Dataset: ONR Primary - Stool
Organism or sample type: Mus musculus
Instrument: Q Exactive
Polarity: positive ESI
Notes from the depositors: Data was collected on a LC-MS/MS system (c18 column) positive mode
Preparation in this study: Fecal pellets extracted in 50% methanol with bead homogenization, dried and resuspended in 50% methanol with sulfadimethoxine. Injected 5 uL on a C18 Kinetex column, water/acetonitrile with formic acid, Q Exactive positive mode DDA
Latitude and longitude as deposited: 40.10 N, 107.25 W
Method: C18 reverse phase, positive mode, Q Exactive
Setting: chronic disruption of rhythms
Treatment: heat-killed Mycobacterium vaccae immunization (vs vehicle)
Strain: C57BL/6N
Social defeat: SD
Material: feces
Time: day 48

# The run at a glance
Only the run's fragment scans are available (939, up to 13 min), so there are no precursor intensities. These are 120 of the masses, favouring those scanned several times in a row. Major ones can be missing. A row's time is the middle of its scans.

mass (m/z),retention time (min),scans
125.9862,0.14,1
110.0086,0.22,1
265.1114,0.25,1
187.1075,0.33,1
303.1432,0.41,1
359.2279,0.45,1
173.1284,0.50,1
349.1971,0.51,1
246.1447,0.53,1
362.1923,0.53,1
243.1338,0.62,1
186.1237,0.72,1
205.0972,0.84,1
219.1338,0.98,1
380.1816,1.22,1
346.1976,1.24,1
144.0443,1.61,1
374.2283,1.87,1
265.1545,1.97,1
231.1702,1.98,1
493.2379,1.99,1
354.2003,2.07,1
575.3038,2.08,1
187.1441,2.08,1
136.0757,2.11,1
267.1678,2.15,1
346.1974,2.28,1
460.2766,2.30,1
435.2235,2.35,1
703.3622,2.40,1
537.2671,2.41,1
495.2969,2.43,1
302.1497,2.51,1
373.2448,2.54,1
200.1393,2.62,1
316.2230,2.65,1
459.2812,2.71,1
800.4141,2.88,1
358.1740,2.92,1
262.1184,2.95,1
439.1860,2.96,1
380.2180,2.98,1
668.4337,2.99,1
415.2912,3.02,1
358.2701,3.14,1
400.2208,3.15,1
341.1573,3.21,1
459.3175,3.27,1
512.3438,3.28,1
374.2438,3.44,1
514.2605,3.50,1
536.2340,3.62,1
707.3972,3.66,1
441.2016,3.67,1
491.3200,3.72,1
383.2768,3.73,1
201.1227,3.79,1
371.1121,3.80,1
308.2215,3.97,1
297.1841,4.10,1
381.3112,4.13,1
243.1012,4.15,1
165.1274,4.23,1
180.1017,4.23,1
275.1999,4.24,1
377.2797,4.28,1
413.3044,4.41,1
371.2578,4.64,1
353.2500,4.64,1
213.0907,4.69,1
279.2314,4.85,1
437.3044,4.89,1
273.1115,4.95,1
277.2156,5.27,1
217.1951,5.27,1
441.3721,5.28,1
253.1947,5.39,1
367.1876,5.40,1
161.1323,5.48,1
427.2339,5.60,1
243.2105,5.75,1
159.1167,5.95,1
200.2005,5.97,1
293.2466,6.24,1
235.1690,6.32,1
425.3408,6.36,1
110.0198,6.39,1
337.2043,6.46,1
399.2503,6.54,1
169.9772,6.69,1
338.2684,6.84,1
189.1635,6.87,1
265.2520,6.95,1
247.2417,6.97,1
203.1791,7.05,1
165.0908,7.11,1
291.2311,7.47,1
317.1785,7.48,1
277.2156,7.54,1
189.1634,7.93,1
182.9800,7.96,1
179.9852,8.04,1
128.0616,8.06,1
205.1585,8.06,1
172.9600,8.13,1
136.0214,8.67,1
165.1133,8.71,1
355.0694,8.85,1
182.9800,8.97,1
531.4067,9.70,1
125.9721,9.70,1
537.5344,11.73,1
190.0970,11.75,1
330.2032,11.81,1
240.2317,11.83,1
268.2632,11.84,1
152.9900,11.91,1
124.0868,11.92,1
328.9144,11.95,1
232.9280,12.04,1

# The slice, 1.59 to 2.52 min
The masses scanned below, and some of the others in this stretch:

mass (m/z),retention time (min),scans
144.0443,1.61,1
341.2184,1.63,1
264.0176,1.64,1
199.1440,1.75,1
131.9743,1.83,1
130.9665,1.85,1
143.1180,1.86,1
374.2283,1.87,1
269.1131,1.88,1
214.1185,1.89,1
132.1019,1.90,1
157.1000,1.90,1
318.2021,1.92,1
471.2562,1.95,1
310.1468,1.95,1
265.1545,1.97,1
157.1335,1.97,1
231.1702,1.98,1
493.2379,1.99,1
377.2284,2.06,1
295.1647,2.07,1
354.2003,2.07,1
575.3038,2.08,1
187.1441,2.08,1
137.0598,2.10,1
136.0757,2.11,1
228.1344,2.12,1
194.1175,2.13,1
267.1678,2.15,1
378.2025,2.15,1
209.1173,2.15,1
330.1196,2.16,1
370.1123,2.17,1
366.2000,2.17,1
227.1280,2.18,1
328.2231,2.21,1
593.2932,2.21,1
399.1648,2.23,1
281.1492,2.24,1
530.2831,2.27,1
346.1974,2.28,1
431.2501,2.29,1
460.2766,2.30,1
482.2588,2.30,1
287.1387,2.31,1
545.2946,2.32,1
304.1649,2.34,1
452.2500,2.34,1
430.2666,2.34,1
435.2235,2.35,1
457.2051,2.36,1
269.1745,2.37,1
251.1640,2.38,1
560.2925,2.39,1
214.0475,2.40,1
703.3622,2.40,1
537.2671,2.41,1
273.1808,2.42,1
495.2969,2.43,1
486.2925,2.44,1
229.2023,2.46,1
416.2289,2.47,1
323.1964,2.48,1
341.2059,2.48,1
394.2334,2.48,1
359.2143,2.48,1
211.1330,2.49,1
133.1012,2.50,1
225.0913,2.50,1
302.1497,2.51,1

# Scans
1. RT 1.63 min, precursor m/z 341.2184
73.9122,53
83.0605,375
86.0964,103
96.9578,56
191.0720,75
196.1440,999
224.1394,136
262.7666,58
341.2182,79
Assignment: Tentative formulas, best first: C16H29N4O4+ 0.51. The first would be C16H28N4O4 as [M+H]+. Assuming C16H29N4O4+: fragment formulas: 224.1394 C11H18N3O2+, 196.1440 C10H18N3O+, 86.0964 C5H12N+, 83.0605 C4H7N2+. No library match.

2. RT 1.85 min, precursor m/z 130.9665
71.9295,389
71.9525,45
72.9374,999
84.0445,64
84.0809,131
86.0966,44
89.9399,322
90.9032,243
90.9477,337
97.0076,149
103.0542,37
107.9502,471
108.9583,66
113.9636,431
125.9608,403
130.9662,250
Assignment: Reads as inorganic or metal-containing ion. (p = 0.80)

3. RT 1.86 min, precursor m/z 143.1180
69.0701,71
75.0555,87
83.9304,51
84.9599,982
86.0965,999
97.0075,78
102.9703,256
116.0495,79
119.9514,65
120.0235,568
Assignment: Composition C7H15N2O+; not identified further. Some main peaks are unassigned, so the spectrum may be mixed.

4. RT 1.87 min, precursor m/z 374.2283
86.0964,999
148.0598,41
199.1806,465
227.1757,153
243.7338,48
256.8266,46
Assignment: Tentatively Ile-Ile-Glu, CCC(C)C(N)C(=O)NC(C(=O)NC(CCC(=O)O)C(=O)O)C(C)CC or a related isomer (C17H31N3O6, [M+H]+). (p = 0.51).
Annotated peaks:
  m/z 86.0964 C5H12N+
  m/z 148.0598 C5H10NO4+
  m/z 199.1806 C11H23N2O+ (loss of C6H9NO5)
  m/z 227.1757 C12H23N2O2+ (loss of C5H9NO4)
Candidates for C17H31N3O6 [M+H]+, with the chance of each:
  Ile-Ile-Glu, CCC(C)C(N)C(=O)NC(C(=O)NC(CCC(=O)O)C(=O)O)C(C)CC (0.08)
  Leu-Leu-Glu, CC(C)CC(N)C(=O)NC(CC(C)C)C(=O)NC(CCC(=O)O)C(=O)O (0.08)
  Ile-Leu-Glu, CCC(C)C(N)C(=O)NC(CC(C)C)C(=O)NC(CCC(=O)O)C(=O)O (0.07)
  Leu-Ile-Glu, CCC(C)C(NC(=O)C(N)CC(C)C)C(=O)NC(CCC(=O)O)C(=O)O (0.05)
  something else (0.72)

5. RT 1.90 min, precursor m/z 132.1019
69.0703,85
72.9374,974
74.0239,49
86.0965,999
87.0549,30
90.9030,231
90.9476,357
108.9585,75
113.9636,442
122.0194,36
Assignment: C6H14NO2+; most likely C6H13NO2 as [M+H]+. No structure assigned. Some main peaks are unassigned, so the spectrum may be mixed.

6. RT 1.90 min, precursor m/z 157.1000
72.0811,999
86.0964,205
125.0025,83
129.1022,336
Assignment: No confident formula. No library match.

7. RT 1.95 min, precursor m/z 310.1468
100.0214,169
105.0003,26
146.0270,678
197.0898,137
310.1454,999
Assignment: C16H24NO3S+; most likely C16H23NO3S as [M+H]+. No structure assigned. This scan alone may not settle the call. (p = 0.70).
Annotated peaks:
  m/z 100.0214 C4H6NS+
  m/z 146.0270 C5H8NO2S+ (loss of C11H16O)
  m/z 310.1454 C16H24NO3S+ precursor

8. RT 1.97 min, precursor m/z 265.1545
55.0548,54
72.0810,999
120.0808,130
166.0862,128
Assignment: [M+H]+ of C14H20N2O3; probably Valylphenylalanine, CC(C)C(N)C(=O)NC(Cc1ccccc1)C(=O)O or a near isomer. (p = 0.77). Class: Carboxylic acids and derivatives.
Annotated peaks:
  m/z 55.0548 C4H7+
  m/z 72.0810 C4H10N+ (loss of C10H11NO3)
  m/z 120.0808 C8H10N+ (loss of C6H11NO3)
  m/z 166.0862 C9H12NO2+ (loss of C5H9NO)

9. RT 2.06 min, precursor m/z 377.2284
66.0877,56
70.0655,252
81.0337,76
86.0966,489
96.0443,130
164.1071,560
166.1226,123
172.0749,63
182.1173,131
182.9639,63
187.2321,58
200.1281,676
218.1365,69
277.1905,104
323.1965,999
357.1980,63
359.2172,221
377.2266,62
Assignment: C17H33N2O7+; most likely C17H32N2O7 as [M+H]+. No structure assigned. (p = 0.86).
Annotated peaks:
  m/z 70.0655 C4H8N+
  m/z 81.0337 C5H5O+
  m/z 86.0966 C5H12N+
  m/z 96.0443 C5H6NO+
  m/z 164.1071 C10H14NO+
  m/z 166.1226 C10H16NO+
  m/z 172.0749 C11H10NO+
  m/z 182.1173 C10H16NO2+ (loss of C7H17NO5)
  m/z 200.1281 C10H18NO3+ (loss of C7H15NO4)
  m/z 277.1905 C16H25N2O2+
  m/z 323.1965 C17H27N2O4+ (loss of 3 H2O)
  m/z 359.2172 C17H31N2O6+ (loss of H2O)
  m/z 377.2266 C17H33N2O7+ precursor

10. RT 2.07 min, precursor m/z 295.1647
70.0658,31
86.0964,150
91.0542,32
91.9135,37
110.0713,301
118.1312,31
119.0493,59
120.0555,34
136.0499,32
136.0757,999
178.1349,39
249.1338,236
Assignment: [M+H]+ of C15H22N2O4; probably H-Tyr-Leu-OH, CC(C)CC(NC(=O)C(N)Cc1ccc(O)cc1)C(=O)O or a near isomer. (p = 0.85). Class: Carboxylic acids and derivatives.
Annotated peaks:
  m/z 86.0964 C5H12N+
  m/z 119.0493 C8H7O+ (loss of C7H16N2O3)
  m/z 136.0757 C8H10NO+ (loss of C7H13NO3)

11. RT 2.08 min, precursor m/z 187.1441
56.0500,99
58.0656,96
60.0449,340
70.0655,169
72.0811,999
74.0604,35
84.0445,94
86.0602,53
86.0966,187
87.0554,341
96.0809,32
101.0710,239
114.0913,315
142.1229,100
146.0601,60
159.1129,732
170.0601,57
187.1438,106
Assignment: Tentative composition C9H19N2O2+. (p = 0.70).
Annotated peaks:
  m/z 56.0500 C3H6N+ (loss of C6H13NO2)
  m/z 58.0656 C3H8N+ (loss of C6H11NO2)
  m/z 60.0449 C2H6NO+ (loss of C7H13NO)
  m/z 70.0655 C4H8N+ (loss of C5H11NO2)
  m/z 72.0811 C4H10N+ (loss of C5H9NO2)
  m/z 84.0445 C4H6NO+ (loss of C5H13NO)
  m/z 86.0602 C4H8NO+ (loss of C5H11NO)
  m/z 86.0966 C5H12N+ (loss of C4H7NO2)
  m/z 87.0554 C3H7N2O+ (loss of C6H12O)
  m/z 101.0710 C4H9N2O+ (loss of C5H10O)
  m/z 114.0913 C6H12NO+ (loss of C3H7NO)
  m/z 142.1229 C8H16NO+ (loss of CH3NO)
  m/z 159.1129 C7H15N2O2+ (loss of C2H4)
  m/z 187.1438 C9H19N2O2+ precursor

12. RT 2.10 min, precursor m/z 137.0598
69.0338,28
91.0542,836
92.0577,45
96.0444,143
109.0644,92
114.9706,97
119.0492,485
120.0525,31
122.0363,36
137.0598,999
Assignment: Tentatively Phenylacetic acid, O=C(O)Cc1ccccc1 (C8H8O2, [M+H]+). (p = 0.62).
Annotated peaks:
  m/z 91.0542 C7H7+ (loss of CH2O2)
  m/z 109.0644 C7H9O+ (loss of CO)
  m/z 119.0492 C8H7O+ (loss of H2O)
  m/z 137.0598 C8H9O2+ precursor
Candidates for C8H8O2 [M+H]+, with the chance of each:
  Phenylacetic acid, O=C(O)Cc1ccccc1 (0.62)
  2'-Hydroxyacetophenone, CC(=O)c1ccccc1O (0.03)
  something else (0.35)

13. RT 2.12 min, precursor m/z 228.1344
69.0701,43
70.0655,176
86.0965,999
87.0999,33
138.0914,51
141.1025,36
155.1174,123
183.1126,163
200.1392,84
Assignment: Tentative composition C10H18N3O3+. Another ion of the same compound would help confirm this. (p = 0.82).
Annotated peaks:
  m/z 69.0701 C5H9+ (loss of C5H9N3O3)
  m/z 70.0655 C4H8N+ (loss of C6H10N2O3)
  m/z 86.0965 C5H12N+ (loss of C5H6N2O3)
  m/z 138.0914 C8H12NO+ (loss of C2H6N2O2)
  m/z 155.1174 C8H15N2O+ (loss of C2H3NO2)
  m/z 183.1126 C9H15N2O2+ (loss of CH3NO)
  m/z 200.1392 C9H18N3O2+ (loss of CO)

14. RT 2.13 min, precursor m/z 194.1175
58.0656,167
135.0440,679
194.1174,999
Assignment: Tentatively (4-carboxyphenyl)methyl-trimethylazanium, C[N+](C)(C)Cc1ccc(C(=O)O)cc1 (C11H16NO2, [M]+). (p = 0.58).
Annotated peaks:
  m/z 58.0656 C3H8N+ (loss of C8H8O2)
  m/z 135.0440 C8H7O2+ (loss of C3H9N)
  m/z 194.1174 C11H16NO2+ precursor
Candidates for C11H16NO2 [M]+, with the chance of each:
  (4-carboxyphenyl)methyl-trimethylazanium, C[N+](C)(C)Cc1ccc(C(=O)O)cc1 (0.58)
  (3-carboxyphenyl)methyl-trimethylazanium, C[N+](C)(C)Cc1cccc(C(=O)O)c1 (0.06)
  something else (0.36)

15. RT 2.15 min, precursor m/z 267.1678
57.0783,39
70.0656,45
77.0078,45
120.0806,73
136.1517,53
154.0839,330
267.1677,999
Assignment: Tentative composition C12H24N2NaO3+. Another ion of the same compound would help confirm this. (p = 0.84).
Annotated peaks:
  m/z 70.0656 C4H8N+ (loss of C8H16NNaO3)
  m/z 120.0806 C8H10N+
  m/z 154.0839 C6H13NNaO2+ (loss of C6H11NO)
  m/z 267.1677 C12H24N2NaO3+ precursor

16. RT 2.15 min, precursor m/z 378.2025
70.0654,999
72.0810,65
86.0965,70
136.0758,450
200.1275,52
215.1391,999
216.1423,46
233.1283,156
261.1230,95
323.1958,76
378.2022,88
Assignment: Tentatively Tyr-Pro-Val, CC(C)C(NC(=O)C1CCCN1C(=O)C(N)Cc1ccc(O)cc1)C(=O)O or a related isomer (C19H27N3O5, [M+H]+). (p = 0.69). Class: Carboxylic acids and derivatives.
Annotated peaks:
  m/z 70.0654 C4H8N+
  m/z 72.0810 C4H10N+
  m/z 86.0965 C5H12N+
  m/z 136.0758 C8H10NO+
  m/z 200.1275 C10H18NO3+ (loss of C9H10N2O2)
  m/z 215.1391 C10H19N2O3+ (loss of C9H9NO2)
  m/z 233.1283 C13H17N2O2+ (loss of C6H11NO3)
  m/z 261.1230 C14H17N2O3+ (loss of C5H11NO2)
  m/z 323.1958 C17H27N2O4+ (loss of C2HNO)
  m/z 378.2022 C19H28N3O5+ precursor

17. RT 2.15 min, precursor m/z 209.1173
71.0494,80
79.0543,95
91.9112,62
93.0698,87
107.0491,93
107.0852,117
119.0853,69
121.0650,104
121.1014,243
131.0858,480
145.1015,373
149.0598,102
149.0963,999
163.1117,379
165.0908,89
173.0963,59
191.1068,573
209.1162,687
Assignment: Tentatively 12-hydroxyjasmonic acid, O=C(O)CC1CCC(=O)C1CC=CCCO or a related isomer (C12H18O4, [M+H-H2O]+). (p = 0.63).
Annotated peaks:
  m/z 71.0494 C4H7O+ (loss of C8H10O2)
  m/z 79.0543 C6H7+ (loss of C6H10O3)
  m/z 93.0698 C7H9+ (loss of C5H8O3)
  m/z 107.0491 C7H7O+ (loss of C5H10O2)
  m/z 107.0852 C8H11+ (loss of C4H6O3)
  m/z 119.0853 C9H11+ (loss of C3H6O3)
  m/z 121.0650 C8H9O+ (loss of C4H8O2)
  m/z 121.1014 C9H13+ (loss of C3H4O3)
  m/z 131.0858 C10H11+ (loss of C2H6O3)
  m/z 145.1015 C11H13+ (loss of CH2O2 + H2O)
  m/z 149.0598 C9H9O2+ (loss of C3H8O)
  m/z 149.0963 C10H13O+ (loss of C2H4O2)
  m/z 163.1117 C11H15O+ (loss of CH2O2)
  m/z 165.0908 C10H13O2+ (loss of C2H4O)
  m/z 173.0963 C12H13O+ (loss of 2 H2O)
  m/z 191.1068 C12H15O2+ (loss of H2O)
  m/z 209.1162 C12H17O3+ precursor
Candidates for C12H18O4 [M+H-H2O]+, with the chance of each:
  12-hydroxyjasmonic acid, O=C(O)CC1CCC(=O)C1CC=CCCO (0.11)
  4'-hydroxyjasmonic acid, CC(O)C=CCC1C(=O)CCC1CC(=O)O (0.06)
  something else (0.83)

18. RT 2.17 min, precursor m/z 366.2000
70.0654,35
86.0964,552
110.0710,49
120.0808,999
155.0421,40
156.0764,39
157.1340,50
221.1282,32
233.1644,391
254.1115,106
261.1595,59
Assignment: Tentatively Phe-Leu-Ser, CC(C)CC(NC(=O)C(N)Cc1ccccc1)C(=O)NC(CO)C(=O)O or a related isomer (C18H27N3O5, [M+H]+). (p = 0.53). Class: Polypeptides.
Annotated peaks:
  m/z 86.0964 C5H12N+
  m/z 110.0710 C5H8N3+
  m/z 120.0808 C8H10N+
  m/z 157.1340 C8H17N2O+
  m/z 233.1644 C14H21N2O+ (loss of C4H7NO4)
  m/z 261.1595 C15H21N2O2+ (loss of C3H7NO3)
Candidates for C18H27N3O5 [M+H]+, with the chance of each:
  Phe-Ile-Ser, CCC(C)C(NC(=O)C(N)Cc1ccccc1)C(=O)NC(CO)C(=O)O (0.17)
  Phe-Leu-Ser, CC(C)CC(NC(=O)C(N)Cc1ccccc1)C(=O)NC(CO)C(=O)O (0.17)
  Leu-Phe-Ser, CC(C)CC(N)C(=O)NC(Cc1ccccc1)C(=O)NC(CO)C(=O)O (0.03)
  something else (0.63)

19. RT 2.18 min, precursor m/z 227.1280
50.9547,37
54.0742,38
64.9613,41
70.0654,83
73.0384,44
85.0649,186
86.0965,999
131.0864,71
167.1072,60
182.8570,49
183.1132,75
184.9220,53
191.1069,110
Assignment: Precursor loses 2 H2O to 191.1069. By mass alone: 167.1072 C10H15O2+, 86.0965 C5H12N+, 85.0649 C5H9O+, 70.0654 C4H8N+. Commonly read as 86.0965 (leucine or isoleucine immonium), though other structures fit. No confident formula. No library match.

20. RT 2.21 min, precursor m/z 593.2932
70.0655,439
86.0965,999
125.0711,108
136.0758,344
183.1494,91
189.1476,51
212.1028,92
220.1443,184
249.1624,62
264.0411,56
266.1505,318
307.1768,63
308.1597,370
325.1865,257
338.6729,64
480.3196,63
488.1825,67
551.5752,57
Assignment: By mass alone: 136.0758 C8H10NO+, 125.0711 C6H9N2O+, 86.0965 C5H12N+, 70.0655 C4H8N+. Commonly read as 136.0758 (tyrosine immonium), 86.0965 (leucine or isoleucine immonium), 70.0655 (proline immonium), though other structures fit. No confident formula. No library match.

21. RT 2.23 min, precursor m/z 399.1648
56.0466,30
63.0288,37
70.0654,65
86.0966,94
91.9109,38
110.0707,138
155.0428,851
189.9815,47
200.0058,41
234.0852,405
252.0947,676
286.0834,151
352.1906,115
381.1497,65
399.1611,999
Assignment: By mass alone: 110.0707 C5H8N3+, 86.0966 C5H12N+, 70.0654 C4H8N+. Commonly read as 110.0707 (histidine immonium), though other structures fit. No confident formula. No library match.

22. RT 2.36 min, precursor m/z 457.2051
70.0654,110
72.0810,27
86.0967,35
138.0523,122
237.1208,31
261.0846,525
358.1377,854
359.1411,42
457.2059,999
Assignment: C21H30N4NaO6+; most likely C21H30N4O6 as [M+Na]+. No structure assigned. (p = 0.98). Class: Polypeptides.
Annotated peaks:
  m/z 70.0654 C4H8N+
  m/z 86.0967 C5H12N+
  m/z 138.0523 C5H9NNaO2+
  m/z 261.0846 C11H14N2NaO4+ (loss of C10H16N2O2)
  m/z 358.1377 C16H21N3NaO5+ (loss of C5H9NO)
  m/z 457.2059 C21H30N4NaO6+ precursor

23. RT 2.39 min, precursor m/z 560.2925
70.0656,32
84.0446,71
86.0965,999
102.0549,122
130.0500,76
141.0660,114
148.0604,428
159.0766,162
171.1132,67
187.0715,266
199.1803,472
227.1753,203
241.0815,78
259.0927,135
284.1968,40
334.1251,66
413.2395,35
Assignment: C24H42N5O10+; most likely C24H41N5O10 as [M+H]+. No structure assigned. (p = 0.99). Class: Polypeptides.
Annotated peaks:
  m/z 84.0446 C4H6NO+
  m/z 86.0965 C5H12N+
  m/z 102.0549 C4H8NO2+
  m/z 130.0500 C5H8NO3+
  m/z 141.0660 C6H9N2O2+
  m/z 148.0604 C5H10NO4+
  m/z 159.0766 C6H11N2O3+
  m/z 171.1132 C8H15N2O2+
  m/z 187.0715 C7H11N2O4+
  m/z 199.1803 C11H23N2O+
  m/z 227.1753 C12H23N2O2+
  m/z 241.0815 C10H13N2O5+
  m/z 259.0927 C10H15N2O6+
  m/z 334.1251 C12H20N3O8+

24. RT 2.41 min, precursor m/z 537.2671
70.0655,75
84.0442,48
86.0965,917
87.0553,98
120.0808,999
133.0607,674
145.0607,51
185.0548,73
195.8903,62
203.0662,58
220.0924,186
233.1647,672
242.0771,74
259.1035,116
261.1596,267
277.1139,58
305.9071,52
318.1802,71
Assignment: By mass alone: 145.0607 C5H9N2O3+, 120.0808 C8H10N+, 87.0553 C3H7N2O+, 86.0965 C5H12N+, 70.0655 C4H8N+. Commonly read as 120.0808 (phenylalanine immonium), 86.0965 (leucine or isoleucine immonium), though other structures fit. No confident formula. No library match.

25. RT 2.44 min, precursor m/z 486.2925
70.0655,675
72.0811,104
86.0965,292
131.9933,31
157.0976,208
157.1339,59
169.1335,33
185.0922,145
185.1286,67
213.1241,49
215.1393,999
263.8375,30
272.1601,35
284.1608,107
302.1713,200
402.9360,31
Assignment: C22H40N5O7+; most likely C22H39N5O7 as [M+H]+. No structure assigned. (p = 0.98). Class: Polypeptides.
Annotated peaks:
  m/z 70.0655 C4H8N+
  m/z 72.0811 C4H10N+
  m/z 86.0965 C5H12N+
  m/z 157.0976 C7H13N2O2+
  m/z 157.1339 C8H17N2O+
  m/z 185.0922 C8H13N2O3+
  m/z 185.1286 C9H17N2O2+
  m/z 213.1241 C10H17N2O3+
  m/z 215.1393 C10H19N2O3+
  m/z 284.1608 C13H22N3O4+
  m/z 302.1713 C13H24N3O5+ (loss of C9H16N2O2)
Candidates for C22H39N5O7 [M+H]+, with the chance of each:
  CC(C)CC(NC(=O)C(C)N)C(=O)NC(CO)C(=O)N1CCCC1C(=O)NC(C(=O)O)C(C)C (in silico) (0.06)
  CC(C)CC(N)C(=O)NC(C)C(=O)NC(CO)C(=O)N1CCCC1C(=O)NC(C(=O)O)C(C)C (in silico) (0.06)
  something else (0.88)

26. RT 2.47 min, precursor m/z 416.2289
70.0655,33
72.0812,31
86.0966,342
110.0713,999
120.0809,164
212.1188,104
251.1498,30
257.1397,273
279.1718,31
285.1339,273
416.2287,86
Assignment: Tentatively CC(C)CC(NC(=O)C(N)Cc1cnc[nH]1)C(=O)NC(Cc1ccccc1)C(=O)O or a related isomer (C21H29N5O4, [M+H]+). (p = 0.52).
Annotated peaks:
  m/z 86.0966 C5H12N+
  m/z 110.0713 C5H8N3+
  m/z 120.0809 C8H10N+
  m/z 212.1188 C13H14N3+
  m/z 257.1397 C14H17N4O+ (loss of C7H13NO3)
  m/z 285.1339 C15H17N4O2+ (loss of C6H13NO2)
  m/z 416.2287 C21H30N5O4+ precursor

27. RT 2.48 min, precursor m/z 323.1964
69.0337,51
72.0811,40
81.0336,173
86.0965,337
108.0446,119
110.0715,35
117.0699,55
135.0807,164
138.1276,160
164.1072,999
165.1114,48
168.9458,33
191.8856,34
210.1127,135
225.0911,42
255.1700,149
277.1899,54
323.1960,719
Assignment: Composition C17H27N2O4+; not identified further. (p = 0.98). Class: Carboxylic acids and derivatives.
Annotated peaks:
  m/z 69.0337 C4H5O+
  m/z 72.0811 C4H10N+
  m/z 81.0336 C5H5O+
  m/z 86.0965 C5H12N+
  m/z 108.0446 C6H6NO+
  m/z 117.0699 C9H9+
  m/z 135.0807 C9H11O+ (loss of C8H16N2O3)
  m/z 138.1276 C9H16N+ (loss of C8H11NO4)
  m/z 164.1072 C10H14NO+ (loss of C7H13NO3)
  m/z 210.1127 C11H16NO3+ (loss of C6H11NO)
  m/z 255.1700 C13H23N2O3+ (loss of C4H4O)
  m/z 277.1899 C16H25N2O2+ (loss of CH2O2)
  m/z 323.1960 C17H27N2O4+ precursor

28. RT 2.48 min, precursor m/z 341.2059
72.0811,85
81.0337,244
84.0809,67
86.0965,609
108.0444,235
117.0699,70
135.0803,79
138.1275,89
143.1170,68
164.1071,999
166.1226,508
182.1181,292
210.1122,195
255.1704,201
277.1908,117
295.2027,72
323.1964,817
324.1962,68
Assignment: Tentative composition C17H29N2O5+. (p = 0.57).
Annotated peaks:
  m/z 72.0811 C4H10N+
  m/z 81.0337 C5H5O+
  m/z 84.0809 C5H10N+
  m/z 86.0965 C5H12N+
  m/z 108.0444 C6H6NO+
  m/z 117.0699 C9H9+
  m/z 135.0803 C9H11O+
  m/z 138.1275 C9H16N+
  m/z 143.1170 C7H15N2O+ (loss of C10H14O4)
  m/z 164.1071 C10H14NO+ (loss of C7H15NO4)
  m/z 166.1226 C10H16NO+ (loss of C7H13NO4)
  m/z 182.1181 C10H16NO2+ (loss of C7H13NO3)
  m/z 210.1122 C11H16NO3+ (loss of C6H13NO2)
  m/z 255.1704 C13H23N2O3+ (loss of C4H6O2)
  m/z 277.1908 C16H25N2O2+ (loss of CH2O2 + H2O)
  m/z 295.2027 C16H27N2O3+ (loss of CH2O2)
  m/z 323.1964 C17H27N2O4+ (loss of H2O)

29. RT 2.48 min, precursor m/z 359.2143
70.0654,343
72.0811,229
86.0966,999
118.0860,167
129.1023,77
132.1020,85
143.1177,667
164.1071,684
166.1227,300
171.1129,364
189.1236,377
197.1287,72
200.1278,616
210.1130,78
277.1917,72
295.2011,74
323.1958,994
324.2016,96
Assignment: By mass alone: 166.1227 C10H16NO+, 164.1071 C10H14NO+, 143.1177 C7H15N2O+, 132.1020 C6H14NO2+, 129.1023 C6H13N2O+, 118.0860 C5H12NO2+, 86.0966 C5H12N+, 72.0811 C4H10N+, 70.0654 C4H8N+. Commonly read as 86.0966 (leucine or isoleucine immonium), 70.0654 (proline immonium), though other structures fit. No confident formula. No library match.

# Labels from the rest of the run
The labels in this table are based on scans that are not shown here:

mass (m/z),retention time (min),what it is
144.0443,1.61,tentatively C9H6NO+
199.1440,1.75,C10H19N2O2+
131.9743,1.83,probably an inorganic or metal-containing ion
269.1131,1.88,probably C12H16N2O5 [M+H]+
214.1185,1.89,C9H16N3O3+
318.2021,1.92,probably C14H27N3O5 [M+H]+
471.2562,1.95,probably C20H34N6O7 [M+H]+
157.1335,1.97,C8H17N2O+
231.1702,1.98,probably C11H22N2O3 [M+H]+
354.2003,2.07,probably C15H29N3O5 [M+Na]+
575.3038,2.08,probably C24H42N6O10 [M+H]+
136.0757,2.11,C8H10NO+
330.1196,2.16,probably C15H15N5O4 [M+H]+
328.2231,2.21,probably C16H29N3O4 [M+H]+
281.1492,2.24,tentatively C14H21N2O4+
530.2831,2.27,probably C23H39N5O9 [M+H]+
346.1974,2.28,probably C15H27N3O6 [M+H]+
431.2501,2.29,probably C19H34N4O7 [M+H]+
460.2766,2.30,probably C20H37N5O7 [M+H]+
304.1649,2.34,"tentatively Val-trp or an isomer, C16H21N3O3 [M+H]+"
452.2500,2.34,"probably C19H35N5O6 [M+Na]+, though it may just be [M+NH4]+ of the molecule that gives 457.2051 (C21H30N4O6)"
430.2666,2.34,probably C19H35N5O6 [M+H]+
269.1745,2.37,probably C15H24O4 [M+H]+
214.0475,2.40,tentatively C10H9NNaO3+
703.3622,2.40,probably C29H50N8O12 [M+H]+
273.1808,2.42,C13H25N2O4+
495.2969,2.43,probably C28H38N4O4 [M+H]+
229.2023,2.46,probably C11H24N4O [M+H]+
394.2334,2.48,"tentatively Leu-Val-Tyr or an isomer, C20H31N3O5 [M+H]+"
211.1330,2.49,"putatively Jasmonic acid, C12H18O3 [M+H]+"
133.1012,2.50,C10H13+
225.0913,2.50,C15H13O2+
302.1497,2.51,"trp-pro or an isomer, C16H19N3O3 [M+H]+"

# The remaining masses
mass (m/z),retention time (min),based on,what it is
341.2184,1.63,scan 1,not assigned
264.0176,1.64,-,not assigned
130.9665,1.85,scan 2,probably an inorganic or metal-containing ion
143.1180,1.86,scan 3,probably C7H15N2O+ (the spectrum may be mixed)
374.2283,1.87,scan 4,"tentatively Ile-Ile-Glu or an isomer, C17H31N3O6 [M+H]+"
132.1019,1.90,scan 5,probably C6H13NO2 [M+H]+ (the spectrum may be mixed)
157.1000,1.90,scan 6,not assigned
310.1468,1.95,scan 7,probably C16H23NO3S [M+H]+
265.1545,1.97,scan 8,"likely Valylphenylalanine or an isomer, C14H20N2O3 [M+H]+"
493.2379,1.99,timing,probably [M+Na]+ of the molecule that gives 471.2562 (C20H34N6O7)
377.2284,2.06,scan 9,probably C17H32N2O7 [M+H]+
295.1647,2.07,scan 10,"likely H-Tyr-Leu-OH or an isomer, C15H22N2O4 [M+H]+"
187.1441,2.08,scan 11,tentatively C9H19N2O2+
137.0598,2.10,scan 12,"tentatively Phenylacetic acid, C8H8O2 [M+H]+"
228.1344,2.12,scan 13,tentatively C10H18N3O3+
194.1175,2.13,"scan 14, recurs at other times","tentatively (4-carboxyphenyl)methyl-trimethylazanium, C11H16NO2 [M]+, usually a lab contaminant (perhaps background, or a peak's tail)"
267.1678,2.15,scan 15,tentatively C12H24N2NaO3+
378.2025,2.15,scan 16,"tentatively Tyr-Pro-Val or an isomer, C19H27N3O5 [M+H]+"
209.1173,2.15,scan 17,"tentatively 12-hydroxyjasmonic acid or an isomer, C12H18O4 [M+H-H2O]+"
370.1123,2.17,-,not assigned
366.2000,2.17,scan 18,"tentatively Phe-Leu-Ser or an isomer, C18H27N3O5 [M+H]+"
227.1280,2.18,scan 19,not assigned
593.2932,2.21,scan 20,not assigned
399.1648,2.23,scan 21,not assigned
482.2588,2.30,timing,probably [M+Na]+ of the molecule that gives 460.2766 (C20H37N5O7)
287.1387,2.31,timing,probably [M+H-NH3]+ of the molecule that gives 304.1649 (tentatively Val-trp or an isomer)
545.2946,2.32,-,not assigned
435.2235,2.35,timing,probably [M+H]+ of the molecule that gives 457.2051 (C21H30N4O6)
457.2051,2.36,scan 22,probably C21H30N4O6 [M+Na]+
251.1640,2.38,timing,probably [M+H-H2O]+ of the molecule that gives 269.1745 (C15H24O4)
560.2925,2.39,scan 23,probably C24H41N5O10 [M+H]+
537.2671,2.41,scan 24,not assigned
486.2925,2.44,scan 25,probably C22H39N5O7 [M+H]+
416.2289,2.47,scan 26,"tentatively CC(C)CC(NC(=O)C(N)Cc1cnc[nH]1)C(=O)NC(Cc1ccccc1)C(=O)O or an isomer, C21H29N5O4 [M+H]+"
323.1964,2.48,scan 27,C17H27N2O4+
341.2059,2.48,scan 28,tentatively C17H29N2O5+
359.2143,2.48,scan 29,not assigned

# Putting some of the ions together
- At 1.95 min, 2 masses probably come from one molecule, C20H34N6O7: 471.2562 [M+H]+ and 493.2379 [M+Na]+.
- At 2.30 min, 2 masses probably come from one molecule, C20H37N5O7: 460.2766 [M+H]+ and 482.2588 [M+Na]+.
- At 2.34 min, 2 masses probably come from one molecule, tentatively Val-trp or an isomer (C16H21N3O3): 304.1649 [M+H]+ and 287.1387 [M+H-NH3]+.
- At 2.36 min, 2 masses probably come from one molecule, C21H30N4O6: 457.2051 [M+Na]+ and 435.2235 [M+H]+.
- At 2.37 min, 2 masses probably come from one molecule, C15H24O4: 269.1745 [M+H]+ and 251.1640 [M+H-H2O]+.